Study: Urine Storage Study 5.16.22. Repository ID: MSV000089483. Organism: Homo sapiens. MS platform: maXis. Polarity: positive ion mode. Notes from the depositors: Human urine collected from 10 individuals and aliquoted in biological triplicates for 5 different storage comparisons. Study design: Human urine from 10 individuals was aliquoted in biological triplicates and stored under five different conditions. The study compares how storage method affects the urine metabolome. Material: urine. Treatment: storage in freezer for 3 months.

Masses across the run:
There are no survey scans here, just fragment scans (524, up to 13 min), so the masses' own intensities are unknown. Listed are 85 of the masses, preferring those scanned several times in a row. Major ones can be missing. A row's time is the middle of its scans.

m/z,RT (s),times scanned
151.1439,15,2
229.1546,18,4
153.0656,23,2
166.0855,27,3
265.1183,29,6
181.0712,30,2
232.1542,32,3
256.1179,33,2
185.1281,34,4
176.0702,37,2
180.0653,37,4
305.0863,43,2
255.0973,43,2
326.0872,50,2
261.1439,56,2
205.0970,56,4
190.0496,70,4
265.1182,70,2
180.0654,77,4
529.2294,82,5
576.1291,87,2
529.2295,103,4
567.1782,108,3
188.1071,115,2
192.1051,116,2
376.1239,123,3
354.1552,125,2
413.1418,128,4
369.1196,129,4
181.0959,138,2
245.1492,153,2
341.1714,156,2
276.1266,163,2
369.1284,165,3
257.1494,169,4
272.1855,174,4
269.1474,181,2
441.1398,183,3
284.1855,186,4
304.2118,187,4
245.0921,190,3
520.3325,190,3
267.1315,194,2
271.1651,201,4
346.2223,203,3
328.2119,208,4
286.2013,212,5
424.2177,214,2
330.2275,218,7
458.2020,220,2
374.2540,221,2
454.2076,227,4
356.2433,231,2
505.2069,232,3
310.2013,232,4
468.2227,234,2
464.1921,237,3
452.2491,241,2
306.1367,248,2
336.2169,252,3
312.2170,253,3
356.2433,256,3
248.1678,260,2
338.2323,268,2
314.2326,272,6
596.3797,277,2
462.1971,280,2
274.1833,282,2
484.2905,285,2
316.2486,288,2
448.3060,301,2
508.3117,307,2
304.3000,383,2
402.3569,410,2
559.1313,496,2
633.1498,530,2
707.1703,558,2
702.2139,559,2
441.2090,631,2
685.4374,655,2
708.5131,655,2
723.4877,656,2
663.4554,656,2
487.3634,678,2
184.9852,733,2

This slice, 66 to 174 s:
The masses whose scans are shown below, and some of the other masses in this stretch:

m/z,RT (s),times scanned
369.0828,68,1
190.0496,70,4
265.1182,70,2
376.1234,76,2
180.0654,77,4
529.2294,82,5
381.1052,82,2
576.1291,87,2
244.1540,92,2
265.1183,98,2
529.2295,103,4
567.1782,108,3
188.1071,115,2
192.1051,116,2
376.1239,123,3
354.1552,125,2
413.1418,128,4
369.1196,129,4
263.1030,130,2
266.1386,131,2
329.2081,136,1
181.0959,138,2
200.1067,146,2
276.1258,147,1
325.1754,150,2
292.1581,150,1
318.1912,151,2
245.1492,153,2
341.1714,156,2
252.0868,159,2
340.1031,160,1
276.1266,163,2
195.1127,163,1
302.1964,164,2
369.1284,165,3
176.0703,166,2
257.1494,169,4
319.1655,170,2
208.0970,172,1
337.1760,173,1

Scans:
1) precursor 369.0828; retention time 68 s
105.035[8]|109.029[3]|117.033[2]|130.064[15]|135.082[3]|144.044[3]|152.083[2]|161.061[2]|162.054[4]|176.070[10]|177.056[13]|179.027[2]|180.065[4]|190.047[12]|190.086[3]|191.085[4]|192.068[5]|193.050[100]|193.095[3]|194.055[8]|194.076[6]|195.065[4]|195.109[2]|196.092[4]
Neutral losses: C6H8O6 to 193.050. Fragments with one fitting formula: 130.064 C9H8N+.

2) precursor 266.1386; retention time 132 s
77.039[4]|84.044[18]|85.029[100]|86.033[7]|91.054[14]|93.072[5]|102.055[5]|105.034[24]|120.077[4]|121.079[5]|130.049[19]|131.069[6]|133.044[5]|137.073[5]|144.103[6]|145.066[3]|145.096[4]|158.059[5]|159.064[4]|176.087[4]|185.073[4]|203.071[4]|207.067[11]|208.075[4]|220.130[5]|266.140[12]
Tentative composition C14H20NO4+. A better scan would help confirm this. (p = 0.75).
Peak assignments: 266.140 = C14H20NO4+ (precursor); 130.049 = C5H8NO3+; 102.055 = C4H8NO2+; 91.054 = C7H7+; 85.029 = C4H5O2+; 84.044 = C4H6NO+

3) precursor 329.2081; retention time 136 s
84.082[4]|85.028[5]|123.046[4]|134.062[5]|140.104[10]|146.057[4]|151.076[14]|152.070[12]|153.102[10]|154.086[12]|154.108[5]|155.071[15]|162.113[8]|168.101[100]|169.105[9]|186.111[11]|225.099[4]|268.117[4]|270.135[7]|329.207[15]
Likely formula C16H28N2O5 ([M+H]+, ion C16H29N2O5+). A better scan would help confirm this. (p = 0.75).
Possible structures for C16H28N2O5 [M+H]+ (probability): C[N+](C)(C)CC(CC(=O)[O-])OC(=O)CCC(=O)N1CCCCC1 (in silico): 0.13; not listed: 0.87
Peak assignments: 329.207 = C16H29N2O5+ (precursor); 270.135 = C13H20NO5+ (C3H9N lost); 186.111 = C9H16NO3+; 168.101 = C9H14NO2+; 162.113 = C7H16NO3+; 155.071 = C8H11O3+; 154.086 = C8H12NO2+; 153.102 = C8H13N2O+; 152.070 = C8H10NO2+; 85.028 = C4H5O2+

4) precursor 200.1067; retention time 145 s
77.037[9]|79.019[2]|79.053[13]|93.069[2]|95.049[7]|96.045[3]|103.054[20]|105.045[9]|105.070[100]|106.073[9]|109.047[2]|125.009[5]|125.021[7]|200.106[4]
The ion is C13H14NO+. (p = 0.99).
Peak assignments: 200.106 = C13H14NO+ (precursor); 105.070 = C8H9+ (C5H5NO lost); 103.054 = C8H7+ (C5H7NO lost); 95.049 = C6H7O+; 79.053 = C6H7+

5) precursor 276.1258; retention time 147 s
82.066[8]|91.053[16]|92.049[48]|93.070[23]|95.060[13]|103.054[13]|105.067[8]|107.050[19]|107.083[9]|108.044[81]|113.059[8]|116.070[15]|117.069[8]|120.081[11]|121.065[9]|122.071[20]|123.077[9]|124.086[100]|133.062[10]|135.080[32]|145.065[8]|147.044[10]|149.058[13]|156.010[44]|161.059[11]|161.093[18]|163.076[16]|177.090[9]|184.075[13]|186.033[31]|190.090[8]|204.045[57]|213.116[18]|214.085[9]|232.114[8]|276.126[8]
Fragments with one fitting formula: 124.086 C6H10N3+, 122.071 C6H8N3+, 120.081 C8H10N+, 117.069 C9H9+, 116.070 C5H10NO2+, 103.054 C8H7+, 95.060 C5H7N2+, 93.070 C7H9+, 92.049 C6H6N+, 91.053 C7H7+.

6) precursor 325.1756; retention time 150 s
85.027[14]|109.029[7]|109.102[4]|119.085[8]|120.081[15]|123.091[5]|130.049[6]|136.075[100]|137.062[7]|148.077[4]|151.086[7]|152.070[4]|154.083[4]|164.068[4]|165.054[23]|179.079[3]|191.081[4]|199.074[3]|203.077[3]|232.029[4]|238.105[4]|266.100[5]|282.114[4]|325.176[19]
Tentative composition C16H25N2O5+. (p = 0.64).
Possible structures for C16H24N2O5 [M+H]+ (probability): C[N+](C)(C)CC(CC(=O)[O-])OC(=O)C(N)Cc1ccc(O)cc1 (in silico): 0.11; not listed: 0.89
Peak assignments: 325.176 = C16H25N2O5+ (precursor); 266.100 = C13H16NO5+ (C3H9N lost); 165.054 = C9H9O3+; 151.086 = C8H11N2O+; 136.075 = C8H10NO+; 130.049 = C5H8NO3+; 123.091 = C7H11N2+; 120.081 = C8H10N+; 119.085 = C9H11+; 109.029 = C6H5O2+; 85.027 = C4H5O2+

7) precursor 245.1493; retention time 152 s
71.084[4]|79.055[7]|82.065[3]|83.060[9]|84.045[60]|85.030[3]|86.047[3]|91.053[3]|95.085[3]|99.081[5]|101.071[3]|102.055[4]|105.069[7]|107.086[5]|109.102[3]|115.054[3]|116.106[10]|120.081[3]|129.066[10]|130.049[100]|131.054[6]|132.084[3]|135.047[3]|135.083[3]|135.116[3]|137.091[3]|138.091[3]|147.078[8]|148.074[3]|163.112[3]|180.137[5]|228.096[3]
[M+H]+ of C11H20N2O4, probably hexanoylglutamine, CCCCCC(=O)NC(CCC(N)=O)C(=O)O. (p = 0.75).
Possible structures for C11H20N2O4 [M+H]+ (probability): hexanoylglutamine, CCCCCC(=O)NC(CCC(N)=O)C(=O)O: 0.75; not listed: 0.25
Peak assignments: 130.049 = C5H8NO3+; 129.066 = C5H9N2O2+; 116.106 = C6H14NO+; 107.086 = C8H11+; 105.069 = C8H9+; 99.081 = C6H11O+; 84.045 = C4H6NO+; 83.060 = C4H7N2+; 79.055 = C6H7+

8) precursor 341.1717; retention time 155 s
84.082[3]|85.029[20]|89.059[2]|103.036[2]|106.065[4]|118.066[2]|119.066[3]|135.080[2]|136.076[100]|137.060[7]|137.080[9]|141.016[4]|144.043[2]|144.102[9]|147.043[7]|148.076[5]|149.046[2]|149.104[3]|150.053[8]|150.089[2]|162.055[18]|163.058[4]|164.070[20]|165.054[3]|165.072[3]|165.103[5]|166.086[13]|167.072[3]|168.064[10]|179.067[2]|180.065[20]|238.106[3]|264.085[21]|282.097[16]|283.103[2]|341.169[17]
Tentative formulas, best first: C16H25N2O6+ 0.13. Neutral losses: C3H9N to 282.097. Fragments with one fitting formula: 137.060 C8H9O2+, 136.076 C8H10NO+, 85.029 C4H5O2+.

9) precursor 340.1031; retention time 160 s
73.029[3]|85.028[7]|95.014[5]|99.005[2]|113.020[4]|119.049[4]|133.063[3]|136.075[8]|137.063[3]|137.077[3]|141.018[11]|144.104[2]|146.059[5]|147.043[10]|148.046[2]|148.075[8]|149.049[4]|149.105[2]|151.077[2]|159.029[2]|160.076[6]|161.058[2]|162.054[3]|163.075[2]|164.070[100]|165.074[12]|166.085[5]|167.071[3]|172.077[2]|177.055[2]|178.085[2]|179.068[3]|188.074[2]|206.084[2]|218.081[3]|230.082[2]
Likely formula C15H17NO8 ([M+H]+, ion C15H18NO8+). (p = 0.96).
Peak assignments: 166.085 = C9H12NO2+; 164.070 = C9H10NO2+; 160.076 = C10H10NO+; 148.075 = C9H10NO+; 147.043 = C9H7O2+; 146.059 = C9H8NO+; 141.018 = C6H5O4+; 136.075 = C8H10NO+; 119.049 = C8H7O+; 85.028 = C4H5O2+

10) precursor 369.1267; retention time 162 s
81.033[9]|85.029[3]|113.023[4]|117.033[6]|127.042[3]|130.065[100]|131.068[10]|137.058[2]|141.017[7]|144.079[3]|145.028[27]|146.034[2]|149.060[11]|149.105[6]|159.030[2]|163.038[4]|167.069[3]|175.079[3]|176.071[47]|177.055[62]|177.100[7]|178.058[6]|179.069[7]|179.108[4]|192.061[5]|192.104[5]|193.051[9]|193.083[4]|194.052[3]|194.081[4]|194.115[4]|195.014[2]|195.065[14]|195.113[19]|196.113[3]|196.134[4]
Likely formula C16H17NO8 ([M+NH4]+, ion C16H21N2O8+). (p = 0.75).
Possible structures for C16H17NO8 [M+NH4]+ (probability): Indolylacetylglucuronide, O=C(Cc1c[nH]c2ccccc12)OC1OC(C(=O)O)C(O)C(O)C1O: 0.13; O=C(O)Cc1cn(C2OC(C(=O)O)C(O)C(O)C2O)c2ccccc12 (in silico): 0.04; not listed: 0.83
Peak assignments: 195.113 = C10H15N2O2+; 195.065 = C10H11O4+; 179.069 = C10H11O3+; 177.055 = C10H9O3+; 176.071 = C10H10NO2+; 163.038 = C9H7O3+; 149.060 = C9H9O2+; 145.028 = C9H5O2+; 141.017 = C6H5O4+; 130.065 = C9H8N+; 117.033 = C8H5O+; 113.023 = C5H5O3+; 81.033 = C5H5O+

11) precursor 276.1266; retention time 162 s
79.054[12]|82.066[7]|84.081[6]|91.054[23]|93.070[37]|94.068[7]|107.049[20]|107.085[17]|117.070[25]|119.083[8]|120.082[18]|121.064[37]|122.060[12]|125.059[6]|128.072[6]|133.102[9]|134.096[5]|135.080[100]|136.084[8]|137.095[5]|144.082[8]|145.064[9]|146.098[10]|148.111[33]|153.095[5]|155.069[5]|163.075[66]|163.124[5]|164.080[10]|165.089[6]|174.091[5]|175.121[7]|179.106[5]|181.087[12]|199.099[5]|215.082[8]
The ion is C12H22NO4S+. A better scan would help confirm this. (p = 0.94).
Peak assignments: 181.087 = C10H13O3+; 179.106 = C11H15O2+; 174.091 = C11H12NO+; 163.075 = C10H11O2+; 155.069 = C8H11O3+; 145.064 = C10H9O+; 137.095 = C9H13O+; 135.080 = C9H11O+; 133.102 = C10H13+; 125.059 = C7H9O2+; 121.064 = C8H9O+; 117.070 = C9H9+; 107.085 = C8H11+; 107.049 = C7H7O+; 93.070 = C7H9+; 91.054 = C7H7+; 79.054 = C6H7+

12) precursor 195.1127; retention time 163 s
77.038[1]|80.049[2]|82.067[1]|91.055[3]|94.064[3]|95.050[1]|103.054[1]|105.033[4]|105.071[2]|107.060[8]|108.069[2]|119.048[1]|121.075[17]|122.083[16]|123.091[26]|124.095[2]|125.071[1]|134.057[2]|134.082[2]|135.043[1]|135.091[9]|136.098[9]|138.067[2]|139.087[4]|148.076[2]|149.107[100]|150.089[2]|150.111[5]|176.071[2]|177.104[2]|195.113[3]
The ion is C10H15N2O2+. (p = 1.00). Likely class: Diazines.
Peak assignments: 195.113 = C10H15N2O2+ (precursor); 149.107 = C9H13N2+ (CH2O2 lost); 135.091 = C8H11N2+ (C2H4O2 lost); 123.091 = C7H11N2+ (C3H4O2 lost); 122.083 = C7H10N2+•; 121.075 = C7H9N2+ (C3H6O2 lost); 107.060 = C6H7N2+ (C4H8O2 lost); 105.033 = C7H5O+ (C3H10N2O lost)

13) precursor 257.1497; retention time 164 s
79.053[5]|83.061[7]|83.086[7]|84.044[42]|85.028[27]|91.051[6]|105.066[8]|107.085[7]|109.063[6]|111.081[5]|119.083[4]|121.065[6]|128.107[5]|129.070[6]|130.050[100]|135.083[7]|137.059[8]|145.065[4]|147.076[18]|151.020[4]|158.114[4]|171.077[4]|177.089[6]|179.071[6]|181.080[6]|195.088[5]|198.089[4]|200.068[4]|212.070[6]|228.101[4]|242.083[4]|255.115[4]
Likely formula C12H20N2O4 ([M+H]+, ion C12H21N2O4+). (p = 0.86). Likely class: Carboxylic acids and derivatives.
Possible structures for C12H20N2O4 [M+H]+ (probability): C=CCCCCC(=O)NC(CCC(N)=O)C(=O)O (in silico): 0.14; N(2)-[(2E)-3-methylhex-2-enoyl]-glutamine, CCCC(C)=CC(=O)NC(CCC(N)=O)C(=O)O: 0.04; not listed: 0.82
Peak assignments: 179.071 = C10H11O3+; 147.076 = C5H11N2O3+; 137.059 = C8H9O2+; 130.050 = C5H8NO3+; 129.070 = C10H9+; 128.107 = C7H14NO+; 121.065 = C8H9O+; 111.081 = C7H11O+; 107.085 = C8H11+; 105.066 = C3H9N2O2+; 85.028 = C4H5O2+; 84.044 = C4H6NO+; 83.086 = C6H11+; 83.061 = C4H7N2+

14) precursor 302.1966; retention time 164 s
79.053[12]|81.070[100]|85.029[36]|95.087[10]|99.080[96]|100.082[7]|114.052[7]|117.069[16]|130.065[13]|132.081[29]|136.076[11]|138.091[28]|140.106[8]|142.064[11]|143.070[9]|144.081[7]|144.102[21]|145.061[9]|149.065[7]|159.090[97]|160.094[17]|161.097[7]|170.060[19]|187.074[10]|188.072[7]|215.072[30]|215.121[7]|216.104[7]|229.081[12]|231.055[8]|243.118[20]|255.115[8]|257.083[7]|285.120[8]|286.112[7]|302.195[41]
Tentative composition C15H28NO5+. (p = 0.87).
Peak assignments: 302.195 = C15H28NO5+ (precursor); 144.102 = C7H14NO2+; 144.081 = C10H10N+; 143.070 = C7H11O3+; 142.064 = C10H8N+; 140.106 = C8H14NO+; 138.091 = C8H12NO+; 136.076 = C8H10NO+; 132.081 = C9H10N+; 130.065 = C9H8N+; 117.069 = C9H9+; 99.080 = C6H11O+; 85.029 = C4H5O2+; 81.070 = C6H9+

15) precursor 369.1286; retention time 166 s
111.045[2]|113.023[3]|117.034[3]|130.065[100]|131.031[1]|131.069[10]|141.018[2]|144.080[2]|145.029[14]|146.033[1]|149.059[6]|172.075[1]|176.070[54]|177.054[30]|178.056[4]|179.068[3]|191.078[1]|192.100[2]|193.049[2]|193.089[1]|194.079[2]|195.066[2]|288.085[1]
Likely formula C16H17NO8 ([M+NH4]+, ion C16H21N2O8+). (p = 0.78).
Possible structures for C16H17NO8 [M+NH4]+ (probability): Indolylacetylglucuronide, O=C(Cc1c[nH]c2ccccc12)OC1OC(C(=O)O)C(O)C(O)C1O: 0.13; O=C(O)Cc1cn(C2OC(C(=O)O)C(O)C(O)C2O)c2ccccc12 (in silico): 0.04; not listed: 0.83
Peak assignments: 177.054 = C10H9O3+; 176.070 = C10H10NO2+; 149.059 = C9H9O2+; 145.029 = C9H5O2+; 130.065 = C9H8N+

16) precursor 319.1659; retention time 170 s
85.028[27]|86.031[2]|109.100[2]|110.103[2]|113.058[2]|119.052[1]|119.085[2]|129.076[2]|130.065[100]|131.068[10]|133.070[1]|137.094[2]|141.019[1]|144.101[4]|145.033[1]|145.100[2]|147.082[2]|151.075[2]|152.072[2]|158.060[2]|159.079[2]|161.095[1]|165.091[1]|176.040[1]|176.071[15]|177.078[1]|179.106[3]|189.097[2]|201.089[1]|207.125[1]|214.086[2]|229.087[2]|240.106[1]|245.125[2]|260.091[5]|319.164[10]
[M+H]+ of C17H22N2O4; best candidate, uncertain: C[N+](C)(C)CC(CC(=O)[O-])OC(=O)Cc1c[nH]c2ccccc12. (p = 0.62).
Possible structures for C17H22N2O4 [M+H]+ (probability): C[N+](C)(C)CC(CC(=O)[O-])OC(=O)Cc1c[nH]c2ccccc12: 0.62; not listed: 0.38
Peak assignments: 319.164 = C17H23N2O4+ (precursor); 260.091 = C14H14NO4+ (C3H9N lost); 176.071 = C10H10NO2+; 130.065 = C9H8N+; 85.028 = C4H5O2+

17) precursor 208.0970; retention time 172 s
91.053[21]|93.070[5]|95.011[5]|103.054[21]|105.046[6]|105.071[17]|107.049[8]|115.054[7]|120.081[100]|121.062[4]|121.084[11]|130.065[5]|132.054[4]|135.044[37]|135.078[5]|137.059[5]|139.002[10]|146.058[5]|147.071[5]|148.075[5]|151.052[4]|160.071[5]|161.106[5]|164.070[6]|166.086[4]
Likely formula C11H13NO3 ([M+H]+, ion C11H14NO3+). (p = 0.96).
Possible structures for C11H13NO3 [M+H]+ (probability): N-acetylphenylalanine, CC(=O)NC(Cc1ccccc1)C(=O)O: 0.25; not listed: 0.75
Peak assignments: 166.086 = C9H12NO2+ (C2H2O lost); 164.070 = C9H10NO2+ (C2H4O lost); 148.075 = C9H10NO+ (C2H4O2 lost); 137.059 = C8H9O2+ (C3H5NO lost); 135.044 = C8H7O2+ (C3H7NO lost); 130.065 = C9H8N+ (C2H6O3 lost); 120.081 = C8H10N+ (C3H4O3 lost); 115.054 = C9H7+ (C2H7NO3 lost); 107.049 = C7H7O+; 103.054 = C8H7+; 93.070 = C7H9+

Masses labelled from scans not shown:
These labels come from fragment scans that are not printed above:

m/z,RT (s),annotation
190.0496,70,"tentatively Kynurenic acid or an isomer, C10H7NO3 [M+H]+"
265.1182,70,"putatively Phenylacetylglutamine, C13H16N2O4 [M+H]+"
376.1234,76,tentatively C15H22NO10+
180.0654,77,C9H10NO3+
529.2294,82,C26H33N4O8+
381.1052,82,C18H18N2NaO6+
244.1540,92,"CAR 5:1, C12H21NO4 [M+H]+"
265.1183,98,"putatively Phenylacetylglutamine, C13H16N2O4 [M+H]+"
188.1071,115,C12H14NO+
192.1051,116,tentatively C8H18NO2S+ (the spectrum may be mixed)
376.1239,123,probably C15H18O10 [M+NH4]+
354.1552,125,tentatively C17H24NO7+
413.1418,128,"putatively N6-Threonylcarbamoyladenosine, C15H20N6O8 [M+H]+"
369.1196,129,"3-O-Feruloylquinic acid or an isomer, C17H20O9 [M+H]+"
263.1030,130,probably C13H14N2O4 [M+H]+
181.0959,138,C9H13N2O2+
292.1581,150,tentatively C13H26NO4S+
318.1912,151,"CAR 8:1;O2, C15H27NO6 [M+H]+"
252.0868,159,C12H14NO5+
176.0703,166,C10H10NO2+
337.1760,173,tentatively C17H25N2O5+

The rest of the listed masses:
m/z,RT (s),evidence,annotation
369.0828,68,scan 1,no label
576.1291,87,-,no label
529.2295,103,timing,probably [2M+H]+ of the molecule that gives 265.1183 (putatively Phenylacetylglutamine)
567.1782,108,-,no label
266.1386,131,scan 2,tentatively C14H20NO4+
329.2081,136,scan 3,probably C16H28N2O5 [M+H]+
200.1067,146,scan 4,C13H14NO+
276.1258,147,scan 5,no label
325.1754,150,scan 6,tentatively C16H25N2O5+
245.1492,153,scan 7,"likely hexanoylglutamine, C11H20N2O4 [M+H]+"
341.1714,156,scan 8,no label
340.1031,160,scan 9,probably C15H17NO8 [M+H]+
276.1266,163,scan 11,probably C12H22NO4S+
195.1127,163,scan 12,C10H15N2O2+
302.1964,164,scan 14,tentatively C15H28NO5+
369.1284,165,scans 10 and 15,probably C16H17NO8 [M+NH4]+
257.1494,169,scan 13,probably C12H20N2O4 [M+H]+
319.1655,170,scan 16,"tentatively C[N+](C)(C)CC(CC(=O)[O-])OC(=O)Cc1c[nH]c2ccccc12, C17H22N2O4 [M+H]+"
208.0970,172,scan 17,probably C11H13NO3 [M+H]+

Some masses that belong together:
- At 98 s, 2 masses probably come from one molecule, putatively Phenylacetylglutamine (C13H16N2O4): 265.1183 [M+H]+ and 529.2295 [2M+H]+.